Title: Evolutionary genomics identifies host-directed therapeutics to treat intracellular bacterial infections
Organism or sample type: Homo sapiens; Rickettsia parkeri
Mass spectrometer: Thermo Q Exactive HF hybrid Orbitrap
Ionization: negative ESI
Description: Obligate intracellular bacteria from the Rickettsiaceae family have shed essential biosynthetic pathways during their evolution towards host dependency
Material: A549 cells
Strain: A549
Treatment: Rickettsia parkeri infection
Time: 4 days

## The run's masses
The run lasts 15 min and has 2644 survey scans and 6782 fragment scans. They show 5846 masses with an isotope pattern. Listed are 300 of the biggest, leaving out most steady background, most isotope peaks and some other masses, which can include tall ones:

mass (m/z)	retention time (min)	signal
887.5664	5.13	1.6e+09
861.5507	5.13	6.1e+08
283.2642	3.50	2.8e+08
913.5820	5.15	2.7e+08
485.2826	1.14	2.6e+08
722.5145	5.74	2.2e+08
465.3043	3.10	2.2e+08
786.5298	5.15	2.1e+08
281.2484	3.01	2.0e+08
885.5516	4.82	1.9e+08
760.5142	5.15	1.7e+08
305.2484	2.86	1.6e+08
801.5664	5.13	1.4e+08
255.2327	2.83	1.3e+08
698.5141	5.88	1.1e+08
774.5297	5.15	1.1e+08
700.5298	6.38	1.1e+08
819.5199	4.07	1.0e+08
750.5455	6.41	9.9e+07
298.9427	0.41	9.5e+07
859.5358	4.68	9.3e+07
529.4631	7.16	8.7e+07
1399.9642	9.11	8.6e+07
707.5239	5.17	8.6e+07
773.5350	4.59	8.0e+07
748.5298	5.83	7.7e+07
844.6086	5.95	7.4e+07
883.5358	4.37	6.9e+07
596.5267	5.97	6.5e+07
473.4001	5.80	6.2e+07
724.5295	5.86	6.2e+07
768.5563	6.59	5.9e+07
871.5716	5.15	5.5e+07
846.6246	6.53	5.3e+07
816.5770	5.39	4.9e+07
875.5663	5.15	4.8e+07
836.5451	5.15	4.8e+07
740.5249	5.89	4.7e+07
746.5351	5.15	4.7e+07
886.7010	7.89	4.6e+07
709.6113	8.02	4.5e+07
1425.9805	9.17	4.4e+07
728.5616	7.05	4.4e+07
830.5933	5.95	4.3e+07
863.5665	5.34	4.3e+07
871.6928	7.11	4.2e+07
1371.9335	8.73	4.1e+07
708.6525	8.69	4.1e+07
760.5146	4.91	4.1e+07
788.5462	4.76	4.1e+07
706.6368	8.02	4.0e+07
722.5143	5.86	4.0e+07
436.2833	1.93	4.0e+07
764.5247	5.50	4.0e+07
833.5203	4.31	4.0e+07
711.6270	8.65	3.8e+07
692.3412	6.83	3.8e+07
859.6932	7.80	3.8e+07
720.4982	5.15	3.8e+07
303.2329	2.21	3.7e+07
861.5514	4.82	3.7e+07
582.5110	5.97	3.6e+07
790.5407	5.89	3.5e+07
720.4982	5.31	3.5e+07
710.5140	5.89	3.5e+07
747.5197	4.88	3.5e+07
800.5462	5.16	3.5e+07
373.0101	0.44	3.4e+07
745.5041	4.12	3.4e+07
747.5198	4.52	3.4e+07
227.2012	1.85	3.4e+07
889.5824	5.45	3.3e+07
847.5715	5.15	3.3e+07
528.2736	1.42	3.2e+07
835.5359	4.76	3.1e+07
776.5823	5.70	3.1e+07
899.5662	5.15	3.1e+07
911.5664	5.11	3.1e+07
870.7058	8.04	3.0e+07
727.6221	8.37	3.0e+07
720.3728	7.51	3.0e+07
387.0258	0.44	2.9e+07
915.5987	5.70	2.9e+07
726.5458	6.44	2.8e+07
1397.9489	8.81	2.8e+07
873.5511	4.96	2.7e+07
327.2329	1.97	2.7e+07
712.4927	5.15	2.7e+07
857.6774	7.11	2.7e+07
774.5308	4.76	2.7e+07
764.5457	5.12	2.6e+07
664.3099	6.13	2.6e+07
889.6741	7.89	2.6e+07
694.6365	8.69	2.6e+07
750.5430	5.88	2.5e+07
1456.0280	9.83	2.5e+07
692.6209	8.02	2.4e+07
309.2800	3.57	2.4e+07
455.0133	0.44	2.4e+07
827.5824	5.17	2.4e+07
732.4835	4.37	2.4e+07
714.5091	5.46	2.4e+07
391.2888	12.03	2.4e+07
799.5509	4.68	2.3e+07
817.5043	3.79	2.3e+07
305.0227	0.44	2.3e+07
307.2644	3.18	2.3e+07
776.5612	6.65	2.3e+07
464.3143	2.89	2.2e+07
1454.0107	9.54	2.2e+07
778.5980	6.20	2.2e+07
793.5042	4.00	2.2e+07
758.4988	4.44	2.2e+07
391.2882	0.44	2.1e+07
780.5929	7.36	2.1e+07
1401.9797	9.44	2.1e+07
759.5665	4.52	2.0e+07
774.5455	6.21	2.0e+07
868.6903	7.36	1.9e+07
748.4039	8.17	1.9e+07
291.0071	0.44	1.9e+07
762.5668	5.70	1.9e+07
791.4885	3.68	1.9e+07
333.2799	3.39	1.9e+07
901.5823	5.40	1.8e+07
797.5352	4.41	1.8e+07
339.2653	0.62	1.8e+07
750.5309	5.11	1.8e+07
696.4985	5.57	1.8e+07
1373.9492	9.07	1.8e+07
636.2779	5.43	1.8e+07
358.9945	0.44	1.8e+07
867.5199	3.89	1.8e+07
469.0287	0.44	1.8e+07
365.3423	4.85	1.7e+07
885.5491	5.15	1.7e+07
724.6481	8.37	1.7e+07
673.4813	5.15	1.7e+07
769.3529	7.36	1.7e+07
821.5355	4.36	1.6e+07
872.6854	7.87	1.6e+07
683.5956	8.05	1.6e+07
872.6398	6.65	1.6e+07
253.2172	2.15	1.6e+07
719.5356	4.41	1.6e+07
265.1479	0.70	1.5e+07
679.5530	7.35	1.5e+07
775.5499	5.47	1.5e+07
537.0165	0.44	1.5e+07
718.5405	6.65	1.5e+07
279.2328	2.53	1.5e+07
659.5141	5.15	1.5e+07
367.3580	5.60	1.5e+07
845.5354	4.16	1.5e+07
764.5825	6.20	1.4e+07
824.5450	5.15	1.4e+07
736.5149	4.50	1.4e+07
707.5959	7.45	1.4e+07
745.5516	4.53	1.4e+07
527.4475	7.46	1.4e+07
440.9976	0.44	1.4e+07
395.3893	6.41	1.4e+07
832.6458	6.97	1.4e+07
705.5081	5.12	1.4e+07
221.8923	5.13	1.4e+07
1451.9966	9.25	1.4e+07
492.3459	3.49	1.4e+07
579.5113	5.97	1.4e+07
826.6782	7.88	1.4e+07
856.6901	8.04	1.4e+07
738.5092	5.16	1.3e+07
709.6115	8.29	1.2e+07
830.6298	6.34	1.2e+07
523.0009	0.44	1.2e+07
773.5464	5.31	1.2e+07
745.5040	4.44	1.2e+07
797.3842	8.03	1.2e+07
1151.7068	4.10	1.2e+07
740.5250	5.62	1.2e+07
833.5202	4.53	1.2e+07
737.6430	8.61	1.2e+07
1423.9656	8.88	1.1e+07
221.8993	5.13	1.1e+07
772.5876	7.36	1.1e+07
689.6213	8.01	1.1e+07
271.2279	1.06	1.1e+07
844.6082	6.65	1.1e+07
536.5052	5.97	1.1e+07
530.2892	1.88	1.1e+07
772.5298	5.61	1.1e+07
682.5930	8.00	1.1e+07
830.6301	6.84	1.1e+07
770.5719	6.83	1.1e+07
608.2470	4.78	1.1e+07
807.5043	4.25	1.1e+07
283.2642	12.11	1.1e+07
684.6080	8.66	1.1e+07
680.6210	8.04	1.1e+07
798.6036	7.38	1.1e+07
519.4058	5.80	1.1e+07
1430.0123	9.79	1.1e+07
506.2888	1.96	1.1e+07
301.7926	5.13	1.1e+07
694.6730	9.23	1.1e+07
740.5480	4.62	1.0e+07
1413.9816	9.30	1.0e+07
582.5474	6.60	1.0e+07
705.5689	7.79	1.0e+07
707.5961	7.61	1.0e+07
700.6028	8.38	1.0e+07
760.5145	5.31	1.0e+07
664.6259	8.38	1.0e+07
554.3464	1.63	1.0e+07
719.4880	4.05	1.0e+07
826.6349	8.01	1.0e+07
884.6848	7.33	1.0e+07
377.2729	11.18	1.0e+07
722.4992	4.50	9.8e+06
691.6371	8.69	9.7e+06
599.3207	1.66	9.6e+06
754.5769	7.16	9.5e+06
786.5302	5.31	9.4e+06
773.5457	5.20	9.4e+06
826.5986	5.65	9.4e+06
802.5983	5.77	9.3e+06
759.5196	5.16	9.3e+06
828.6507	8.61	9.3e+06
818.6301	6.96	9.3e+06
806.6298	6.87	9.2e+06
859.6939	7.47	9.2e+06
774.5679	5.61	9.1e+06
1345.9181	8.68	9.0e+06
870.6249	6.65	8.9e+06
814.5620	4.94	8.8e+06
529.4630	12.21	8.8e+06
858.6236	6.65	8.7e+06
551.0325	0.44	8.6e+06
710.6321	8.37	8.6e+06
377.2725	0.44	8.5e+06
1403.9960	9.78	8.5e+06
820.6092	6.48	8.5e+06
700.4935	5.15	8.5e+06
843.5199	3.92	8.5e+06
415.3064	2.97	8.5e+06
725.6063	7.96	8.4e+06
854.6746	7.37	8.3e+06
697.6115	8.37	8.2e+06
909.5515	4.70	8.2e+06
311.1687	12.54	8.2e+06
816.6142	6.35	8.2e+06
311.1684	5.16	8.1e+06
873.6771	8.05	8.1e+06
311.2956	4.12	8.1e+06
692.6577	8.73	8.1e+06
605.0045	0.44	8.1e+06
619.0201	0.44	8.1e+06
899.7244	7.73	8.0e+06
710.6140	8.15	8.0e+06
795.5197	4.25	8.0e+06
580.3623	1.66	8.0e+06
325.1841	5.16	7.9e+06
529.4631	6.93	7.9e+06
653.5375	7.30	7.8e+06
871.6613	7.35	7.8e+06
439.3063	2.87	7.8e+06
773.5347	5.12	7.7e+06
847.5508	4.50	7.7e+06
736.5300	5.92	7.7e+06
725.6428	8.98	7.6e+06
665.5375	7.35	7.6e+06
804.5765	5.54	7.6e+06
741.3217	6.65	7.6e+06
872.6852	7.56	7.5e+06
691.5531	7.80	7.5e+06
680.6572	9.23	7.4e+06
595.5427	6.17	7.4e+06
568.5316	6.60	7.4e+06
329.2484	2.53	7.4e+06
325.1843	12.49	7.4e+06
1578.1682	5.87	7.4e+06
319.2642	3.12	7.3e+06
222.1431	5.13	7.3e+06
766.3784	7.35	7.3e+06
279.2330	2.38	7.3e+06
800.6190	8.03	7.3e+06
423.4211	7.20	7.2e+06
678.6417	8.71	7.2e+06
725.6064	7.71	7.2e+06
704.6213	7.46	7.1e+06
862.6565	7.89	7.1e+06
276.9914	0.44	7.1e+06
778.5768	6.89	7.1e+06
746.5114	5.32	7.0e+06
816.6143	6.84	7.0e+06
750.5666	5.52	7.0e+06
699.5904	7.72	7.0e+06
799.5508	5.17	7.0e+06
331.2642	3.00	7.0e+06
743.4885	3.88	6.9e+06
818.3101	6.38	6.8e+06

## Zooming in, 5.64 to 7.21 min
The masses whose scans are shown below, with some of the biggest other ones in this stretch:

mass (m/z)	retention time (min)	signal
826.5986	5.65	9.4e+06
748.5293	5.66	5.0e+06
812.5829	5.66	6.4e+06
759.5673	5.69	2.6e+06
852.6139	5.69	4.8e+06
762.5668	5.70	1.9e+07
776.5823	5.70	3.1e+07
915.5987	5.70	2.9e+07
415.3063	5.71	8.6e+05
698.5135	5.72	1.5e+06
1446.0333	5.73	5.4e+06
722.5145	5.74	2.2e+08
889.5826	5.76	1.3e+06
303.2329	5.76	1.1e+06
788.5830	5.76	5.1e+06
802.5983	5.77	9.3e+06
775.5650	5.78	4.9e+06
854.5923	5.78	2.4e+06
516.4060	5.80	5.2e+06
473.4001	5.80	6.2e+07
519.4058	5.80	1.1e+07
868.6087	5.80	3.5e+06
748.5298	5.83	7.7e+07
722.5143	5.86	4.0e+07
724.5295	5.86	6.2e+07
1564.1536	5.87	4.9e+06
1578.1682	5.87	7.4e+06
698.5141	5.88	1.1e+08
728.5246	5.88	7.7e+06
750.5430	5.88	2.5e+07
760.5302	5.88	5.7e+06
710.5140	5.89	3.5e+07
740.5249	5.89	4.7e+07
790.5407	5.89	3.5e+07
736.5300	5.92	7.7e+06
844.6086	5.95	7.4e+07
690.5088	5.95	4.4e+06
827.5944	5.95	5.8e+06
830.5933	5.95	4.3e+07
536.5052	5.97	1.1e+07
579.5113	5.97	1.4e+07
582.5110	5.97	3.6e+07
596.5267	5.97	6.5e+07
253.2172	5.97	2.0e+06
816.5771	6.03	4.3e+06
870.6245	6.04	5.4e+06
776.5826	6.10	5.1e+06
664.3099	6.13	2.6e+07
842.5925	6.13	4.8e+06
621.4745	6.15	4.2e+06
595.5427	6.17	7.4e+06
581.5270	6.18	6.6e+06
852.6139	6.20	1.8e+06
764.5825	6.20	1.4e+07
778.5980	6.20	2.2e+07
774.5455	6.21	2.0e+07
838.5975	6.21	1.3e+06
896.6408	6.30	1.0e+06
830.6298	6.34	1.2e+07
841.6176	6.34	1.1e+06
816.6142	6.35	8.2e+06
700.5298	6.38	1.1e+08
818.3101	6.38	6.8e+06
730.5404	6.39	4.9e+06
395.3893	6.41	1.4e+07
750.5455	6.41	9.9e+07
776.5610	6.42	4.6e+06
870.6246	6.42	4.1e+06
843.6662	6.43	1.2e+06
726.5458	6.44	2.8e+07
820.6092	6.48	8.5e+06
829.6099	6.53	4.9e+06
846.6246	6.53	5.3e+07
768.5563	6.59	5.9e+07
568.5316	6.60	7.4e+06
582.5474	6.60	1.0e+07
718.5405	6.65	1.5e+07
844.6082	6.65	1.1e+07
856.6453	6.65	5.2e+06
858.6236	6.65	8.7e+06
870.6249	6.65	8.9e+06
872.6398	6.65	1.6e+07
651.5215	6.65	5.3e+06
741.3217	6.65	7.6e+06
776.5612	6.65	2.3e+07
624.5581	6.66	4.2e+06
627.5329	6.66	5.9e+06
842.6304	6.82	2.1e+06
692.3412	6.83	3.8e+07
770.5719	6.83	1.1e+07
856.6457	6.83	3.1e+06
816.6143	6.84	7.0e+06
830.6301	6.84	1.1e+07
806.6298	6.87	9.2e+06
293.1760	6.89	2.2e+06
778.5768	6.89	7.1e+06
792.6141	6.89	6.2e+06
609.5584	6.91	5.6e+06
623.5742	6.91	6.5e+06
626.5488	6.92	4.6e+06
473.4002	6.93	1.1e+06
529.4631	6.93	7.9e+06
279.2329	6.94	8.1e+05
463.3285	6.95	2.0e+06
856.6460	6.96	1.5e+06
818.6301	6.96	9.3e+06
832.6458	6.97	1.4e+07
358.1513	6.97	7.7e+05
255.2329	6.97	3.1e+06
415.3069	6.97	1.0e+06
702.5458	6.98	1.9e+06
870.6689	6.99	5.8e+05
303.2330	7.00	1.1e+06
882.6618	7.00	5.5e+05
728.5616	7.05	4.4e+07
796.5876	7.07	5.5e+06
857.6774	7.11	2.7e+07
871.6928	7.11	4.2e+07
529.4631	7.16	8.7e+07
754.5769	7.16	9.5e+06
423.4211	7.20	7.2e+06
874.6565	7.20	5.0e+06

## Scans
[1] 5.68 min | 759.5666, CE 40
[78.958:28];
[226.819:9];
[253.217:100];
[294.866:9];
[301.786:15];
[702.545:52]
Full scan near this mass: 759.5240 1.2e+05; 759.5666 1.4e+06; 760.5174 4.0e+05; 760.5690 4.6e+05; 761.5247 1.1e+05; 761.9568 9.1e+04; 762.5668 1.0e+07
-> Ranked ion formulas (unconfirmed): C41H80N2O8P- 0.49.

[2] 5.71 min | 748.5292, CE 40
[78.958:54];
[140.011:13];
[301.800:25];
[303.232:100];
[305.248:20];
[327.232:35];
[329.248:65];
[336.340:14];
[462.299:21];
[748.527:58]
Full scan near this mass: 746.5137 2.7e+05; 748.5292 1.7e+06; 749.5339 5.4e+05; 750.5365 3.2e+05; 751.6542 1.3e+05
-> Ion C43H75NO7P-, likely [M-H]- of C43H76NO7P; structure open. Estimated probability 0.96. Likely class: Glycerophospholipids.
Peak formulas, by exact mass:
- 140.011 = C2H7NO4P-
- 303.232 = C20H31O2-
- 305.248 = C20H33O2-
- 327.232 = C22H31O2-
- 329.248 = C22H33O2-
- 462.299 = C23H45NO6P-
- 748.527 = C43H75NO7P- precursor

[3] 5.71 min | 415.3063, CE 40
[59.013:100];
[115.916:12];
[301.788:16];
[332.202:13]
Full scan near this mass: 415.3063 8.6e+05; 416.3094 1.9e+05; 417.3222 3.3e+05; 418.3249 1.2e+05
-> Ion formula probably C23H43O6-. A better scan would help confirm this.

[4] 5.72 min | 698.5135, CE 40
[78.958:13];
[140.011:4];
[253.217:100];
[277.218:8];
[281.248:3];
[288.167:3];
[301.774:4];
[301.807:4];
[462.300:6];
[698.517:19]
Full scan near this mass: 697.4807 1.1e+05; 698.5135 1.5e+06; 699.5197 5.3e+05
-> Lipid PE O-34:3 (C39H74NO7P, [M-H]-); chains and positions are not fixed. Estimated probability 0.95.
Peak formulas, by exact mass:
- 78.958 = O3P-
- 253.217 = C16H29O2-
- 462.300 = C23H45NO6P-
- 698.517 = C39H73NO7P- precursor

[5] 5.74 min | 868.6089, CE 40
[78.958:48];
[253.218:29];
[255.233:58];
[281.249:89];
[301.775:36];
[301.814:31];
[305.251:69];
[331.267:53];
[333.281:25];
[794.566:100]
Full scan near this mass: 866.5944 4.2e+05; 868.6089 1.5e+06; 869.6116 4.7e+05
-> The fragments point to phosphatidylcholine: PC 16:1_22:3, C46H84NO8P, [M+CH3COO]-.
Peak formulas, by exact mass:
- 78.958 = O3P-
- 255.233 = C16H31O2-
- 281.249 = C18H33O2-

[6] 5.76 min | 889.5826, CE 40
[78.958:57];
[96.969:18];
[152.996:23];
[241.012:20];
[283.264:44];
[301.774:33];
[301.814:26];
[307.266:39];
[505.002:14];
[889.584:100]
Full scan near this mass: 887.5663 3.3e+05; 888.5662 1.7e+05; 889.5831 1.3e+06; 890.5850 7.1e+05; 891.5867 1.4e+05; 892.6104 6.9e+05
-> phosphatidylinositol; PI 18:0_20:2; C47H87O13P; [M-H]-. Double-bond positions are not determined.
Peak formulas, by exact mass:
- 78.958 = O3P-
- 96.969 = H2O4P-
- 152.996 = C3H6O5P-
- 241.012 = C6H10O8P-
- 283.264 = C18H35O2-
- 889.584 = C47H86O13P- precursor

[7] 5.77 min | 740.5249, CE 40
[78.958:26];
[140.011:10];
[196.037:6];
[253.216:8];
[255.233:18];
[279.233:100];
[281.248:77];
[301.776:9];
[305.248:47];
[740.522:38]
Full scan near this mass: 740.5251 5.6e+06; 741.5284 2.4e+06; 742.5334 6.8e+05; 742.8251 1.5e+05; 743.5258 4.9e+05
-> Level 3: PE 18:1_18:2 | C41H76NO8P | [M-H]-.
Peak formulas, by exact mass:
- 78.958 = O3P-
- 140.011 = C2H7NO4P-
- 196.037 = C5H11NO5P-
- 253.216 = C16H29O2-
- 255.233 = C16H31O2-
- 279.233 = C18H31O2-
- 281.248 = C18H33O2-
- 305.248 = C20H33O2-
- 740.522 = C41H75NO8P- precursor

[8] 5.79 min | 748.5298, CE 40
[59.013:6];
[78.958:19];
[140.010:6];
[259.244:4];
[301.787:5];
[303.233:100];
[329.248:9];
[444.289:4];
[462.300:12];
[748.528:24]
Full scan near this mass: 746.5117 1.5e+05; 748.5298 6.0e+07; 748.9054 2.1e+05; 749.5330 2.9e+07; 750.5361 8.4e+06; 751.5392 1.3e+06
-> Ion C43H75NO7P-, likely [M-H]- of C43H76NO7P; structure open. Estimated probability 1.00. Likely class: Glycerophospholipids.
Peak formulas, by exact mass:
- 259.244 = C19H31-
- 303.233 = C20H31O2-
- 329.248 = C22H33O2-
- 748.528 = C43H75NO7P- precursor

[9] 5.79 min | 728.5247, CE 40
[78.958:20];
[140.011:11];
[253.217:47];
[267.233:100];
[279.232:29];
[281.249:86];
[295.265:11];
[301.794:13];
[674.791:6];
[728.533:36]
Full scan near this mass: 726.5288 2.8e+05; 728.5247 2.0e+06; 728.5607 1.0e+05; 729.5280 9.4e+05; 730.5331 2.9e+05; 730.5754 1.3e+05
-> Lipid: PE 17:1_18:1 (C40H76NO8P, [M-H]-). Chain lengths come from the fragments; sn-positions and double-bond positions are open.
Peak formulas, by exact mass:
- 78.958 = O3P-
- 140.011 = C2H7NO4P-
- 253.217 = C16H29O2-
- 267.233 = C17H31O2-
- 279.232 = C18H31O2-
- 281.249 = C18H33O2-
- 295.265 = C19H35O2-

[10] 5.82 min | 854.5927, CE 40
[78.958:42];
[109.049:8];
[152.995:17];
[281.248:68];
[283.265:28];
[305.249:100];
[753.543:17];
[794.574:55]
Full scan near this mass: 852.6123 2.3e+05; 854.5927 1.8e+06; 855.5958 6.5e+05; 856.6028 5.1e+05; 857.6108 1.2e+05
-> Elutes with scan 5, and together they fit one molecule, C46H84NO8P, as [M+CH3COO]- there and [M+HCOO]- here. [M+HCOO]- of PC 18:1_20:3, C46H84NO8P (rule-based lipid annotation).
Peak formulas, by exact mass:
- 152.995 = C3H6O5P-
- 281.248 = C18H33O2-
- 753.543 = C43H78O8P-

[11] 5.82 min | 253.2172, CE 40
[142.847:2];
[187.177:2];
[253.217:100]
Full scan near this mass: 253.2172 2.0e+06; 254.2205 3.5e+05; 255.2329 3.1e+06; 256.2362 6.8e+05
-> Ion formula probably C16H29O2-. A better scan would help confirm this.

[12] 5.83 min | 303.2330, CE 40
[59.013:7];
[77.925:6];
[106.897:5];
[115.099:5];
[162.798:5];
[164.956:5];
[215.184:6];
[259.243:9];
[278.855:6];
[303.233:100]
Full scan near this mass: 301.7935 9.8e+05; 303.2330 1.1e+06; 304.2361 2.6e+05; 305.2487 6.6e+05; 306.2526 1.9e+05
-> Ion formula probably C20H31O2-. Possibly formed in the source.

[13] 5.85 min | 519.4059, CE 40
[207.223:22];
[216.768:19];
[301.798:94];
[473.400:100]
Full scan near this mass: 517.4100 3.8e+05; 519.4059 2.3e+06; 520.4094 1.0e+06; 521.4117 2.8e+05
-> Composition C32H55O5-; not identified further. Some main peaks are unassigned, so the spectrum may be mixed.

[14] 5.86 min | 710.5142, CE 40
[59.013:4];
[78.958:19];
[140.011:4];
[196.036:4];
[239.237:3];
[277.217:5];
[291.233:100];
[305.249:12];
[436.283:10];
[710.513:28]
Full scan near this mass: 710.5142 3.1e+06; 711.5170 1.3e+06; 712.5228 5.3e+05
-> Ion formula probably C40H73NO7P-.
Peak formulas, by exact mass:
- 140.011 = C2H7NO4P-
- 277.217 = C18H29O2-
- 291.233 = C19H31O2-
- 305.249 = C20H33O2-
- 436.283 = C21H43NO6P-
- 710.513 = C40H73NO7P- precursor

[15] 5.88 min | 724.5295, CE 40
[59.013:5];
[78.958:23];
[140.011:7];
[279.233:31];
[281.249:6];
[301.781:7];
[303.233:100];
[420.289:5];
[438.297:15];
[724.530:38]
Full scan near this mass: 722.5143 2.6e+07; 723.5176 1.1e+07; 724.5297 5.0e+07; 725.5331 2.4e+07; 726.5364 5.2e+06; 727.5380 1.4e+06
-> Ion C41H75NO7P-, likely [M-H]- of C41H76NO7P; structure open. Estimated probability 0.98. Likely class: Glycerophospholipids.
Peak formulas, by exact mass:
- 140.011 = C2H7NO4P-
- 279.233 = C18H31O2-
- 281.249 = C18H33O2-
- 303.233 = C20H31O2-
- 420.289 = C21H43NO5P-
- 724.530 = C41H75NO7P- precursor

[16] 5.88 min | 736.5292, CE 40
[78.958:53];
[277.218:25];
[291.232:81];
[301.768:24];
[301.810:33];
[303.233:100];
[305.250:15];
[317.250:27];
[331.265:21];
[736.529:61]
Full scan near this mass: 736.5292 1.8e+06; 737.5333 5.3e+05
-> Ion formula probably C42H75NO7P-.
Peak formulas, by exact mass:
- 277.218 = C18H29O2-
- 291.232 = C19H31O2-
- 303.233 = C20H31O2-
- 736.529 = C42H75NO7P- precursor

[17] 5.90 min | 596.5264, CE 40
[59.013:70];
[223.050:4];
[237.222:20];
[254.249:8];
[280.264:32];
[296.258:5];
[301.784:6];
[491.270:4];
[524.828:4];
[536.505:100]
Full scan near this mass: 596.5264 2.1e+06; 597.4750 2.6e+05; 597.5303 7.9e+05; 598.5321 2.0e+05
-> Ion formula probably C36H70NO5-. Estimated probability 0.89. Likely class: Sphingolipids. This ion alone may not settle the call.
Peak formulas, by exact mass:
- 237.222 = C16H29O-
- 254.249 = C16H32NO-
- 280.264 = C18H34NO-
- 536.505 = C34H66NO3- (loss of C2H4O2)

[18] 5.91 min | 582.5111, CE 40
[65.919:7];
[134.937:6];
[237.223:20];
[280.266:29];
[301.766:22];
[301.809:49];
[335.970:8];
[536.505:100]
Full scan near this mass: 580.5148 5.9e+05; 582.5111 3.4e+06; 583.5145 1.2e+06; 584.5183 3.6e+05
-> Elutes with scan 17, and together they fit one molecule, C34H67NO3, as [M+CH3COO]- there and [M+HCOO]- here. The ion is then C35H68NO5-.

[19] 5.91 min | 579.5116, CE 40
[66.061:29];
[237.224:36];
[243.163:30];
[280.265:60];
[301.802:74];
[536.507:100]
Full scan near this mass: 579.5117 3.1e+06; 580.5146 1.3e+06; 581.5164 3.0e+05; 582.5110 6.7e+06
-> Ion formula probably C35H67N2O4-. A better scan would help confirm this.

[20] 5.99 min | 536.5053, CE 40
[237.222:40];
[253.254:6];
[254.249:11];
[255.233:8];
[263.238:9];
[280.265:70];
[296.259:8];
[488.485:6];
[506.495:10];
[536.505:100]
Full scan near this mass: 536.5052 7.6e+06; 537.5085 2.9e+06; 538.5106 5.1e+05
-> Appears at about the same time as scan 17, and the two masses fit one molecule, C34H67NO3, as [M+CH3COO]- there and [M-H]- here. [M-H]- of Cer 34:1;O2, C34H67NO3; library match, given at the level the spectrum supports. Sum composition; the individual chains are not resolved. Compound class: ceramide.
Peak formulas, by exact mass:
- 237.222 = C16H29O-
- 254.249 = C16H32NO-
- 255.233 = C16H31O2-
- 263.238 = C18H31O-
- 280.265 = C18H34NO-
- 296.259 = C18H34NO2-
- 506.495 = C33H64NO2- (loss of CH2O)
- 536.505 = C34H66NO3- precursor

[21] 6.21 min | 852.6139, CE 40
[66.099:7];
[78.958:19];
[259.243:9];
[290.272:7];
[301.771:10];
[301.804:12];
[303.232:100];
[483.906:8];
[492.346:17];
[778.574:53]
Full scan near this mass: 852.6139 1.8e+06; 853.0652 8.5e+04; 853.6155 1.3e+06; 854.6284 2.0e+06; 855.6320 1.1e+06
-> Ion C48H87NO9P-, likely [M+CH3COO]- of C46H84NO7P; structure open. Estimated probability 0.92. Likely class: Glycerophospholipids.
Peak formulas, by exact mass:
- 78.958 = O3P-
- 259.243 = C19H31-
- 303.232 = C20H31O2-
- 492.346 = C25H51NO6P-
- 778.574 = C45H81NO7P- (loss of C3H6O2)

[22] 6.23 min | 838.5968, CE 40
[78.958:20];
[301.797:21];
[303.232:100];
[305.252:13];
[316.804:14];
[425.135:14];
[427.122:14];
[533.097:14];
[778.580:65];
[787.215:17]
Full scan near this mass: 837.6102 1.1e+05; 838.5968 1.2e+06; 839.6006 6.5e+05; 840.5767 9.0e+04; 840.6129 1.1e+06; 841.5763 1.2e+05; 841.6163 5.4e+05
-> Comes out with scan 21, and together they fit one molecule, C46H84NO7P, as [M+CH3COO]- there and [M+HCOO]- here. Probably PC O-38:5, C46H84NO7P, as [M+HCOO]-.

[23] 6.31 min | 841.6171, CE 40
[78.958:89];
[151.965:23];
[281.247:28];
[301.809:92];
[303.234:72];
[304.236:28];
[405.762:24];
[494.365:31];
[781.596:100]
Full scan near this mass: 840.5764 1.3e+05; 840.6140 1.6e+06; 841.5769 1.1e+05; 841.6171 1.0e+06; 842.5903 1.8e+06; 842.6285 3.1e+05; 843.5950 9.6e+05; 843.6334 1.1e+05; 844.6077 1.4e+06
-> Ion formula probably C47H87NO9P-. What was isolated is the M+1 isotope of that ion.

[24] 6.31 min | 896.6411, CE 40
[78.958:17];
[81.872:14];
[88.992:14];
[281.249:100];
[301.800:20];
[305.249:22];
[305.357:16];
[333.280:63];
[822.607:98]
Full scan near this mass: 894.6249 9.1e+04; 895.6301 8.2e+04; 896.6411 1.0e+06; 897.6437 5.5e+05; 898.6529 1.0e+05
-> Composition C50H91NO10P-; not identified further.

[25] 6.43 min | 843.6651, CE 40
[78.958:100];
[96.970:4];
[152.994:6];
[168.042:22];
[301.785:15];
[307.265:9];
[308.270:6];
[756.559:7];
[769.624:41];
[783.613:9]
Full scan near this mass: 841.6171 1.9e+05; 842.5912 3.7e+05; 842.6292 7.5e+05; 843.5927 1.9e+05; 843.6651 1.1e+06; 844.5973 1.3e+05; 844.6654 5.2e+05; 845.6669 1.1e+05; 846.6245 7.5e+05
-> Ion formula probably C47H92N2O8P-.

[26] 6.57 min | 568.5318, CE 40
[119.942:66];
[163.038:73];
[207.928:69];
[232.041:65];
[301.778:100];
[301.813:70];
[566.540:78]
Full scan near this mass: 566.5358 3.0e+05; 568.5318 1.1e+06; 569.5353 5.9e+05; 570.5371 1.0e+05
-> Ion formula probably C35H70NO4-. Some main peaks are unassigned, so the spectrum may be mixed.

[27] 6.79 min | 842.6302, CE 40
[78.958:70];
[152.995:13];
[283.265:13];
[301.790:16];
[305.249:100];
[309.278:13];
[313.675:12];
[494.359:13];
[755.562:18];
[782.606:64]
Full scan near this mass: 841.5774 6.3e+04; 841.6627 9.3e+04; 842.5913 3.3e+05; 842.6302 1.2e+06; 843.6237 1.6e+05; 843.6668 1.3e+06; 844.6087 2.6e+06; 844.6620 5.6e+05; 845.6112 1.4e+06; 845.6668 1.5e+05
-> Tentatively the lipid PC O-38:3 (C46H88NO7P, [M+HCOO]-). Estimated probability 0.58.
Peak formulas, by exact mass:
- 152.995 = C3H6O5P-
- 305.249 = C20H33O2-
- 755.562 = C46H78NO5P-•
- 782.606 = C45H85NO7P- (loss of C2H4O2)

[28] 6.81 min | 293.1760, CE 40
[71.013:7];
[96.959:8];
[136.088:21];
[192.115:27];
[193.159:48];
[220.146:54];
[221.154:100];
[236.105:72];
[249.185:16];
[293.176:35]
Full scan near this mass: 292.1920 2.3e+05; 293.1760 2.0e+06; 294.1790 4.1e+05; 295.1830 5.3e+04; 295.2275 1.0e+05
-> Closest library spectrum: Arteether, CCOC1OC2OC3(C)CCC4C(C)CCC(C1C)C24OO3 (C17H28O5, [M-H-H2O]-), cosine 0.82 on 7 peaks; too weak to name it. Ranked ion formulas (unconfirmed): C17H25O4- 0.90. Assuming C17H25O4-: assigned ions: 249.185 C16H25O2-, 221.154 C14H21O2-, 193.159 C13H21O-. Neutral losses: CO2 to 249.185.

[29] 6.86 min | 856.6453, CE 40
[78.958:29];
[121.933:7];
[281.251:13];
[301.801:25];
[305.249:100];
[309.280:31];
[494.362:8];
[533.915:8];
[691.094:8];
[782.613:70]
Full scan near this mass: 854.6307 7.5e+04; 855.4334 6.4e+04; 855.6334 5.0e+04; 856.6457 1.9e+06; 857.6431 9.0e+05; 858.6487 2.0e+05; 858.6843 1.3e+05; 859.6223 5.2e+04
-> Comes out with scan 27, and the two masses fit one molecule, C46H88NO7P, as [M+HCOO]- there and [M+CH3COO]- here. Tentatively the lipid PC O-38:3 (C46H88NO7P, [M+CH3COO]-).

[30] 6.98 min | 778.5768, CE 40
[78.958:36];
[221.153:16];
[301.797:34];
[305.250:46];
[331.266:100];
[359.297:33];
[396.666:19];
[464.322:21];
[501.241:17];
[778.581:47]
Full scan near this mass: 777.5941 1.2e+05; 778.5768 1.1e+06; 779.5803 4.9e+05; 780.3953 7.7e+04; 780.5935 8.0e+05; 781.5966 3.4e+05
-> Ion formula probably C45H81NO7P-. This ion alone may not settle the call.

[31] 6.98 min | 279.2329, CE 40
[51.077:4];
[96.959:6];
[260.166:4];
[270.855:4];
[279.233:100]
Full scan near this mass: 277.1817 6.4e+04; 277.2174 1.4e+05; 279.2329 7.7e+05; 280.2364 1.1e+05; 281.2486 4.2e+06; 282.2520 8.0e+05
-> Ion formula probably C18H31O2-. A better scan would help confirm this.

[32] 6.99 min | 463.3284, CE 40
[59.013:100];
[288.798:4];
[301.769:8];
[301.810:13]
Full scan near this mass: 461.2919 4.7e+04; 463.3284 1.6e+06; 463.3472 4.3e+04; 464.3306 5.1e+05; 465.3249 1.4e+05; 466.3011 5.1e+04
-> Ion formula probably C24H47O8-. A better scan would help confirm this.

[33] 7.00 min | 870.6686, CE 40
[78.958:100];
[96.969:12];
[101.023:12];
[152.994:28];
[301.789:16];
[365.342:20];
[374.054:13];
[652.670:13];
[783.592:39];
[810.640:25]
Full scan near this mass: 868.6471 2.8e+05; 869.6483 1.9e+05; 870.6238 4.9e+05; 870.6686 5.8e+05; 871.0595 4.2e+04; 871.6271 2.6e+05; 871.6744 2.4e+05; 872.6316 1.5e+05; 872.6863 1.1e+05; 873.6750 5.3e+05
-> Ion formula probably C49H92NO11-. A better scan would help confirm this. Some main peaks are unassigned, so the spectrum may be mixed.

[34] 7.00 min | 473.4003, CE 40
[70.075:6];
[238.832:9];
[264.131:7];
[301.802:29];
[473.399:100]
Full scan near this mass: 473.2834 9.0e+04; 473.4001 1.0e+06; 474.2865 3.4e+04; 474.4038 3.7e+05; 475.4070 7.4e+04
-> Ion formula probably C31H53O3-. A better scan would help confirm this.

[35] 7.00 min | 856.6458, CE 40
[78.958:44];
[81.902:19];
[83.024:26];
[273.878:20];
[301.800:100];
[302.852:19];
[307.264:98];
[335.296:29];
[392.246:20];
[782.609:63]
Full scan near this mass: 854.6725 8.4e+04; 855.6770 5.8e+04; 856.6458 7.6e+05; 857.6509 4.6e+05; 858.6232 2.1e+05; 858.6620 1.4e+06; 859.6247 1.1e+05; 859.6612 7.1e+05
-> Composition C48H91NO9P-; not identified further. A better scan would help confirm this.

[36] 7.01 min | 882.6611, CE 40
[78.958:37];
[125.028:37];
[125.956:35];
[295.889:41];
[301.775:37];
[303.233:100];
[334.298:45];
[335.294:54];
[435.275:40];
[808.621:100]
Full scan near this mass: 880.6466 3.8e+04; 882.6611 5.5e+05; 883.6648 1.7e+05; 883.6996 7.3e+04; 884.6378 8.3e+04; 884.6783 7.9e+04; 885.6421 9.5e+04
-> Tentatively the lipid PE O-44:4 (C49H92NO7P, [M+HCOO]-). Estimated probability 0.61.
Peak formulas, by exact mass:
- 303.233 = C20H31O2-
- 335.294 = C22H39O2-
- 435.275 = C25H39O6-
- 808.621 = C47H87NO7P- (loss of C3H6O2)

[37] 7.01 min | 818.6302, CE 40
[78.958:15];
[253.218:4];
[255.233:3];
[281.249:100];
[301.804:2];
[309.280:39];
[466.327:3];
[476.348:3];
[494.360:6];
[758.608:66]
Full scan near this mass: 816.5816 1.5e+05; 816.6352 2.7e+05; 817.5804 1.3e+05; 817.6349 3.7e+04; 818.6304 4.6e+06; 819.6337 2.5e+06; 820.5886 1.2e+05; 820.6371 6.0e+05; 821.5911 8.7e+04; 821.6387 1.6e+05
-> Tentatively the lipid PC O-36:1 (C44H88NO7P, [M+HCOO]-). Estimated probability 0.61.
Peak formulas, by exact mass:
- 253.218 = C16H29O2-
- 281.249 = C18H33O2-
- 309.280 = C20H37O2-
- 494.360 = C25H53NO6P-
- 758.608 = C43H85NO7P- (loss of C2H4O2)

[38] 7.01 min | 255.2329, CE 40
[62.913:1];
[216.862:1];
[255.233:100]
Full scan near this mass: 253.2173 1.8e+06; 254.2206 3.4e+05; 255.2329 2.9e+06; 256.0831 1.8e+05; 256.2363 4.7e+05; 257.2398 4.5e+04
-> Ion formula probably C16H31O2-. A better scan would help confirm this.

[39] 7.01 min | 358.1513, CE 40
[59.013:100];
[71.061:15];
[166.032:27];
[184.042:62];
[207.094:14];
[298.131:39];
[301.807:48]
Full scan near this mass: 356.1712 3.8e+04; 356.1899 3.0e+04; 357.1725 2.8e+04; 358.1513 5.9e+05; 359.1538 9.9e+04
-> Ion formula probably C16H24NO8-. Some main peaks are unassigned, so the spectrum may be mixed.

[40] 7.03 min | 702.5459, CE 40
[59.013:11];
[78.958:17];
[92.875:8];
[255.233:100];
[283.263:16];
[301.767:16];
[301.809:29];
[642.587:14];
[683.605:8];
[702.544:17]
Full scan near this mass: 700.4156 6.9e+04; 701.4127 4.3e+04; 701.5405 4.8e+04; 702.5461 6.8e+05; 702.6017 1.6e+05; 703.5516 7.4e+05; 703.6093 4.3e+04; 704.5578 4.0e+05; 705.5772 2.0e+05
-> No confident match or formula.

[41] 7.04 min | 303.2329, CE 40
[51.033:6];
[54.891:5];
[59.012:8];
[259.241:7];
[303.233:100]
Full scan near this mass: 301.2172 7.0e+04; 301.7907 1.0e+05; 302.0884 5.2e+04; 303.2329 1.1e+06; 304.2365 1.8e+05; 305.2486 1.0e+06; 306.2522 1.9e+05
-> Composition C20H31O2-; not identified further. A better scan would help confirm this.

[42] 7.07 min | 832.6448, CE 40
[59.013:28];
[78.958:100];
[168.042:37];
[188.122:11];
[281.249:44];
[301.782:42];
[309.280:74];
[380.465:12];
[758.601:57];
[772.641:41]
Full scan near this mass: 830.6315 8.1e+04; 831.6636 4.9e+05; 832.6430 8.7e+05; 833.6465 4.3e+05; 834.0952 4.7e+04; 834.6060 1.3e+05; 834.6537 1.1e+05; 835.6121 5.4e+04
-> Elutes with scan 37, and together they fit one molecule, C44H88NO7P, as [M+HCOO]- there and [M+CH3COO]- here. The ion is then C46H91NO9P-.

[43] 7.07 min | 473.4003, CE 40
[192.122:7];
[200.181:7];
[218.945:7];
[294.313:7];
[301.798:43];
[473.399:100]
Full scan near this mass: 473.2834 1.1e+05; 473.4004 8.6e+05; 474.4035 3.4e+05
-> Ion formula probably C31H53O3-. A better scan would help confirm this.

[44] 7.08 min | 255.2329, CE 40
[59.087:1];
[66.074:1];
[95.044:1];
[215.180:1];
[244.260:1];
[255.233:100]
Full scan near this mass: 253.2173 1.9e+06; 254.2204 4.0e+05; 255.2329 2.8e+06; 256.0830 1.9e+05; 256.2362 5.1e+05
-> Ion formula probably C16H31O2-. A better scan would help confirm this.

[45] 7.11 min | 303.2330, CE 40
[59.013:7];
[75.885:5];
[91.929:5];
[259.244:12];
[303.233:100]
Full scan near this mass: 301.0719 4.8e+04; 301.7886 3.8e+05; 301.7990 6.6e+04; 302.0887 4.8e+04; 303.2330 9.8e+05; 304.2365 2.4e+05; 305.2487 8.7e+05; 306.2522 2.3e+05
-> Ion formula probably C20H31O2-. Possibly formed in the source.

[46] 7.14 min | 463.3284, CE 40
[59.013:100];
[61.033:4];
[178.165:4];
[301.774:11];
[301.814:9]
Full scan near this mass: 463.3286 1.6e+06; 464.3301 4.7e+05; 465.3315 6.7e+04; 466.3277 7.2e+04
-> Ion formula probably C24H47O8-. A better scan would help confirm this.

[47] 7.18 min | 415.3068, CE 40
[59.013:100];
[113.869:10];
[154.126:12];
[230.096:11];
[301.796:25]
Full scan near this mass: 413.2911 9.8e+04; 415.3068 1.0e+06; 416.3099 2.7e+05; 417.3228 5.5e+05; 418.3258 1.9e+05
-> Ion formula probably C23H43O6-.

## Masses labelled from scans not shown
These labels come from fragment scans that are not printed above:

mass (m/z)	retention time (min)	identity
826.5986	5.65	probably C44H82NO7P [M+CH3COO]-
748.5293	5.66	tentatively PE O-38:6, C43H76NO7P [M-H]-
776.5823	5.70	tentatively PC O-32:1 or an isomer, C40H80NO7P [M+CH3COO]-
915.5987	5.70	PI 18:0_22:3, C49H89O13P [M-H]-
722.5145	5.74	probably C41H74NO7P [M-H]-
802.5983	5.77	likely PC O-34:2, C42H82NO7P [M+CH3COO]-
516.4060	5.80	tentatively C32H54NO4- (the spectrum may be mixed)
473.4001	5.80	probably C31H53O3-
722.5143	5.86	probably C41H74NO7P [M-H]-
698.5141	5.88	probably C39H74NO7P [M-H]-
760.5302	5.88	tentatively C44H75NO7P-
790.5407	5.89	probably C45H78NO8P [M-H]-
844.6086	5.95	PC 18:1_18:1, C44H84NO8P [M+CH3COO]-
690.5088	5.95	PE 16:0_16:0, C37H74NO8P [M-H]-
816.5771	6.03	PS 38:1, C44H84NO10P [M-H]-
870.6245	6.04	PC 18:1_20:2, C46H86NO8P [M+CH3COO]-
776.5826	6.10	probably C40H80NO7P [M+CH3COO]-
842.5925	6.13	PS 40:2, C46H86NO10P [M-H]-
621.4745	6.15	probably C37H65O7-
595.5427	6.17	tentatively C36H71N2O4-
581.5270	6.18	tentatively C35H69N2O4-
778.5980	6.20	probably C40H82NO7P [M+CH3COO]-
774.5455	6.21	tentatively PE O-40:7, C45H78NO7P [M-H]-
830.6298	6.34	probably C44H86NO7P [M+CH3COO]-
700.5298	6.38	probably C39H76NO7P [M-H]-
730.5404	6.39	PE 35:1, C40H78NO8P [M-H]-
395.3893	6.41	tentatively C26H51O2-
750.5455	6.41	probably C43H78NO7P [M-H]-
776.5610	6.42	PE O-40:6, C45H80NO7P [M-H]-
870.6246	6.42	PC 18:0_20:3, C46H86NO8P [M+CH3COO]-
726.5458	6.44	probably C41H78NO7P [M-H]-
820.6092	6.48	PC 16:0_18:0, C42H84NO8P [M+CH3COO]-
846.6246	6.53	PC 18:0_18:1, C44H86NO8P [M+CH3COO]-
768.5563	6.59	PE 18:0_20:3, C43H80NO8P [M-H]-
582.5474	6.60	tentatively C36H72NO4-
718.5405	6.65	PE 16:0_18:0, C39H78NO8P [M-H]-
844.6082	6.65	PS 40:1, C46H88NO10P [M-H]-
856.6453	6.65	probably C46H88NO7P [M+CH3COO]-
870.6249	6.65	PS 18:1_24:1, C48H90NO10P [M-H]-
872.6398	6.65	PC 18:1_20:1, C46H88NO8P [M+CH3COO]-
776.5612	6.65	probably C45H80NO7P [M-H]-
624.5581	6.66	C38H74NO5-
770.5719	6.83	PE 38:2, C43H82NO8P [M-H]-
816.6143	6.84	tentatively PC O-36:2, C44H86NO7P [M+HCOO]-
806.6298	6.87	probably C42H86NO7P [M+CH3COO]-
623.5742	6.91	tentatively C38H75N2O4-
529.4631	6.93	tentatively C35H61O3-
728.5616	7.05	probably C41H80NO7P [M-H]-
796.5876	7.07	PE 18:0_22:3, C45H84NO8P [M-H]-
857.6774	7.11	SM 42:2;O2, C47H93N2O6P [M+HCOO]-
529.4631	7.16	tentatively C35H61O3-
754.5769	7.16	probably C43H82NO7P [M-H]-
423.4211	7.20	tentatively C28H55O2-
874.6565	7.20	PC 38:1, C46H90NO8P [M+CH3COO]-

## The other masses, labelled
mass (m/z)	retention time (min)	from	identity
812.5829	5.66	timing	probably [M+HCOO]- of the molecule that gives 826.5986 (C44H82NO7P)
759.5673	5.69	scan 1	unknown
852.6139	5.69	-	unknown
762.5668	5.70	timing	probably [M+HCOO]- of the molecule that gives 776.5823 (tentatively PC O-32:1 or an isomer)
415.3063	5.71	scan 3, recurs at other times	tentatively C23H43O6- (perhaps background, or a peak's tail)
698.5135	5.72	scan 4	PE O-34:3, C39H74NO7P [M-H]-
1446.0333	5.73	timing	probably [2M-H]- of the molecule that gives 722.5145 (C41H74NO7P)
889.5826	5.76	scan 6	PI 18:0_20:2, C47H87O13P [M-H]-
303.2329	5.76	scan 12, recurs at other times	tentatively C20H31O2- (perhaps background, or a peak's tail)
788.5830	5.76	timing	probably [M+HCOO]- of the molecule that gives 802.5983 (likely PC O-34:2)
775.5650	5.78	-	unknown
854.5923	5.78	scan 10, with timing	probably [M+HCOO]- of the molecule that gives 868.6087 (PC 16:1_22:3)
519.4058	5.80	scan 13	probably C32H55O5- (the spectrum may be mixed)
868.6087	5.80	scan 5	PC 16:1_22:3, C46H84NO8P [M+CH3COO]-
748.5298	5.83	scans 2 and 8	probably C43H76NO7P [M-H]-
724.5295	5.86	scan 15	probably C41H76NO7P [M-H]-
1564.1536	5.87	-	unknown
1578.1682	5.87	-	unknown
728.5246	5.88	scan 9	PE 17:1_18:1, C40H76NO8P [M-H]-
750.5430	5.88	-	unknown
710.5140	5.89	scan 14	tentatively C40H73NO7P-
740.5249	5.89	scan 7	PE 18:1_18:2, C41H76NO8P [M-H]-
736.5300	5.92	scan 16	tentatively C42H75NO7P-
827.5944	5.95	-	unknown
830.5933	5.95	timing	probably [M+HCOO]- of the molecule that gives 844.6086 (PC 18:1_18:1)
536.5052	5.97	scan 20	putatively Cer 34:1;O2, C34H67NO3 [M-H]-
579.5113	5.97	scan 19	tentatively C35H67N2O4-
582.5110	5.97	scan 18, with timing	probably [M+HCOO]- of the molecule that gives 536.5052 (putatively Cer 34:1;O2)
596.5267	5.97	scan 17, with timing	probably [M+CH3COO]- of the molecule that gives 536.5052 (putatively Cer 34:1;O2)
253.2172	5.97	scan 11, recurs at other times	tentatively C16H29O2- (perhaps background, or a peak's tail)
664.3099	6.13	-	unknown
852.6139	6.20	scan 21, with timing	probably [M+CH3COO]- of the molecule that gives 838.5975 (likely PC O-38:5)
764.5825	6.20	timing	probably [M+HCOO]- of the molecule that gives 778.5980 (C40H82NO7P)
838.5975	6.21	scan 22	likely PC O-38:5, C46H84NO7P [M+HCOO]-
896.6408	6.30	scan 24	probably C50H91NO10P-
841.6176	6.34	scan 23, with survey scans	probably an isotope peak of 840.6144
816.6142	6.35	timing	probably [M+HCOO]- of the molecule that gives 830.6298 (C44H86NO7P)
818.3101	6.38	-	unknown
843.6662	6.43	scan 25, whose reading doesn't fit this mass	unknown
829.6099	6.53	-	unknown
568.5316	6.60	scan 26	tentatively C35H70NO4- (the spectrum may be mixed)
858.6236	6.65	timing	probably [M+HCOO]- of the molecule that gives 872.6398 (PC 18:1_20:1)
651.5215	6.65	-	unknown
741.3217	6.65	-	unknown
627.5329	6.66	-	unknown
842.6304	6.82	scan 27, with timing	probably [M+HCOO]- of the molecule that gives 856.6457 (tentatively PC O-38:3)
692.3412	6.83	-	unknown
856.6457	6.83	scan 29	tentatively PC O-38:3, C46H88NO7P [M+CH3COO]-
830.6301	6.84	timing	probably [M+CH3COO]- of the molecule that gives 816.6143 (tentatively PC O-36:2)
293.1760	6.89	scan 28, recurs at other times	unknown (perhaps background, or a peak's tail)
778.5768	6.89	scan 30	tentatively C45H81NO7P-
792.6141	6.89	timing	probably [M+HCOO]- of the molecule that gives 806.6298 (C42H86NO7P)
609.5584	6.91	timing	probably [M+HCOO]- of the molecule that gives 623.5742 (tentatively C36H72N2O2)
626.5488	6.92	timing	probably [M+NO3]- of the molecule that gives 623.5742 (tentatively C36H72N2O2)
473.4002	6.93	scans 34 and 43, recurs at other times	tentatively C31H53O3- (perhaps background, or a peak's tail)
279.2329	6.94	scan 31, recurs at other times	tentatively C18H31O2- (perhaps background, or a peak's tail)
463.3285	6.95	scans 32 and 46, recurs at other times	tentatively C24H47O8- (perhaps background, or a peak's tail)
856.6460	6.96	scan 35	probably C48H91NO9P-
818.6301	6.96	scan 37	tentatively PC O-36:1, C44H88NO7P [M+HCOO]-
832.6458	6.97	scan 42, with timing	probably [M+CH3COO]- of the molecule that gives 818.6301 (tentatively PC O-36:1)
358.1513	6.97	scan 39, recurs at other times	tentatively C16H24NO8- (the spectrum may be mixed) (perhaps background, or a peak's tail)
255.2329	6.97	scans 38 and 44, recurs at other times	tentatively C16H31O2- (perhaps background, or a peak's tail)
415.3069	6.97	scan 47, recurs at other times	tentatively C23H43O6- (perhaps background, or a peak's tail)
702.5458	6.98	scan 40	unknown
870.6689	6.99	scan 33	tentatively C49H92NO11- (the spectrum may be mixed)
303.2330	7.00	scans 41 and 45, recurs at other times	probably C20H31O2- (perhaps background, or a peak's tail)
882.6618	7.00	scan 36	tentatively PE O-44:4, C49H92NO7P [M+HCOO]-
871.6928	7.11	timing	probably [M+CH3COO]- of the molecule that gives 857.6774 (SM 42:2;O2)

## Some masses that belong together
- At 5.65 min, 2 masses probably come from one molecule, C44H82NO7P: 826.5986 [M+CH3COO]- and 812.5829 [M+HCOO]-.
- At 5.70 min, 2 masses probably come from one molecule, tentatively PC O-32:1 or an isomer (C40H80NO7P): 776.5823 [M+CH3COO]- and 762.5668 [M+HCOO]-.
- At 5.74 min, 2 masses probably come from one molecule, C41H74NO7P: 722.5145 [M-H]- and 1446.0333 [2M-H]-.
- At 5.77 min, 2 masses probably come from one molecule, likely PC O-34:2 (C42H82NO7P): 802.5983 [M+CH3COO]- and 788.5830 [M+HCOO]-.
- At 5.80 min, 2 masses probably come from one molecule, PC 16:1_22:3 (C46H84NO8P): 868.6087 [M+CH3COO]- and 854.5923 [M+HCOO]-.
- At 5.95 min, 2 masses probably come from one molecule, PC 18:1_18:1 (C44H84NO8P): 844.6086 [M+CH3COO]- and 830.5933 [M+HCOO]-.
- At 5.97 min, 3 masses probably come from one molecule, putatively Cer 34:1;O2 (C34H67NO3): 536.5052 [M-H]-, 582.5110 [M+HCOO]- and 596.5267 [M+CH3COO]-.
- At 6.20 min, 2 masses probably come from one molecule, C40H82NO7P: 778.5980 [M+CH3COO]- and 764.5825 [M+HCOO]-.
- At 6.21 min, 2 masses probably come from one molecule, likely PC O-38:5 (C46H84NO7P): 838.5975 [M+HCOO]- and 852.6139 [M+CH3COO]-.
- At 6.34 min, 2 masses probably come from one molecule, C44H86NO7P: 830.6298 [M+CH3COO]- and 816.6142 [M+HCOO]-.
- At 6.65 min, 2 masses probably come from one molecule, PC 18:1_20:1 (C46H88NO8P): 872.6398 [M+CH3COO]- and 858.6236 [M+HCOO]-.
- At 6.83 min, 2 masses probably come from one molecule, tentatively PC O-38:3 (C46H88NO7P): 856.6457 [M+CH3COO]- and 842.6304 [M+HCOO]-.
- At 6.84 min, 2 masses probably come from one molecule, tentatively PC O-36:2 (C44H86NO7P): 816.6143 [M+HCOO]- and 830.6301 [M+CH3COO]-.
- At 6.87 min, 2 masses probably come from one molecule, C42H86NO7P: 806.6298 [M+CH3COO]- and 792.6141 [M+HCOO]-.
- At 6.91 min, 3 masses probably come from one molecule, C36H72N2O2: 623.5742 [M+CH3COO]-, 609.5584 [M+HCOO]- and 626.5488 [M+NO3]-.
- At 6.96 min, 2 masses probably come from one molecule, tentatively PC O-36:1 (C44H88NO7P): 818.6301 [M+HCOO]- and 832.6458 [M+CH3COO]-.
- At 7.11 min, 2 masses probably come from one molecule, SM 42:2;O2 (C47H93N2O6P): 857.6774 [M+HCOO]- and 871.6928 [M+CH3COO]-.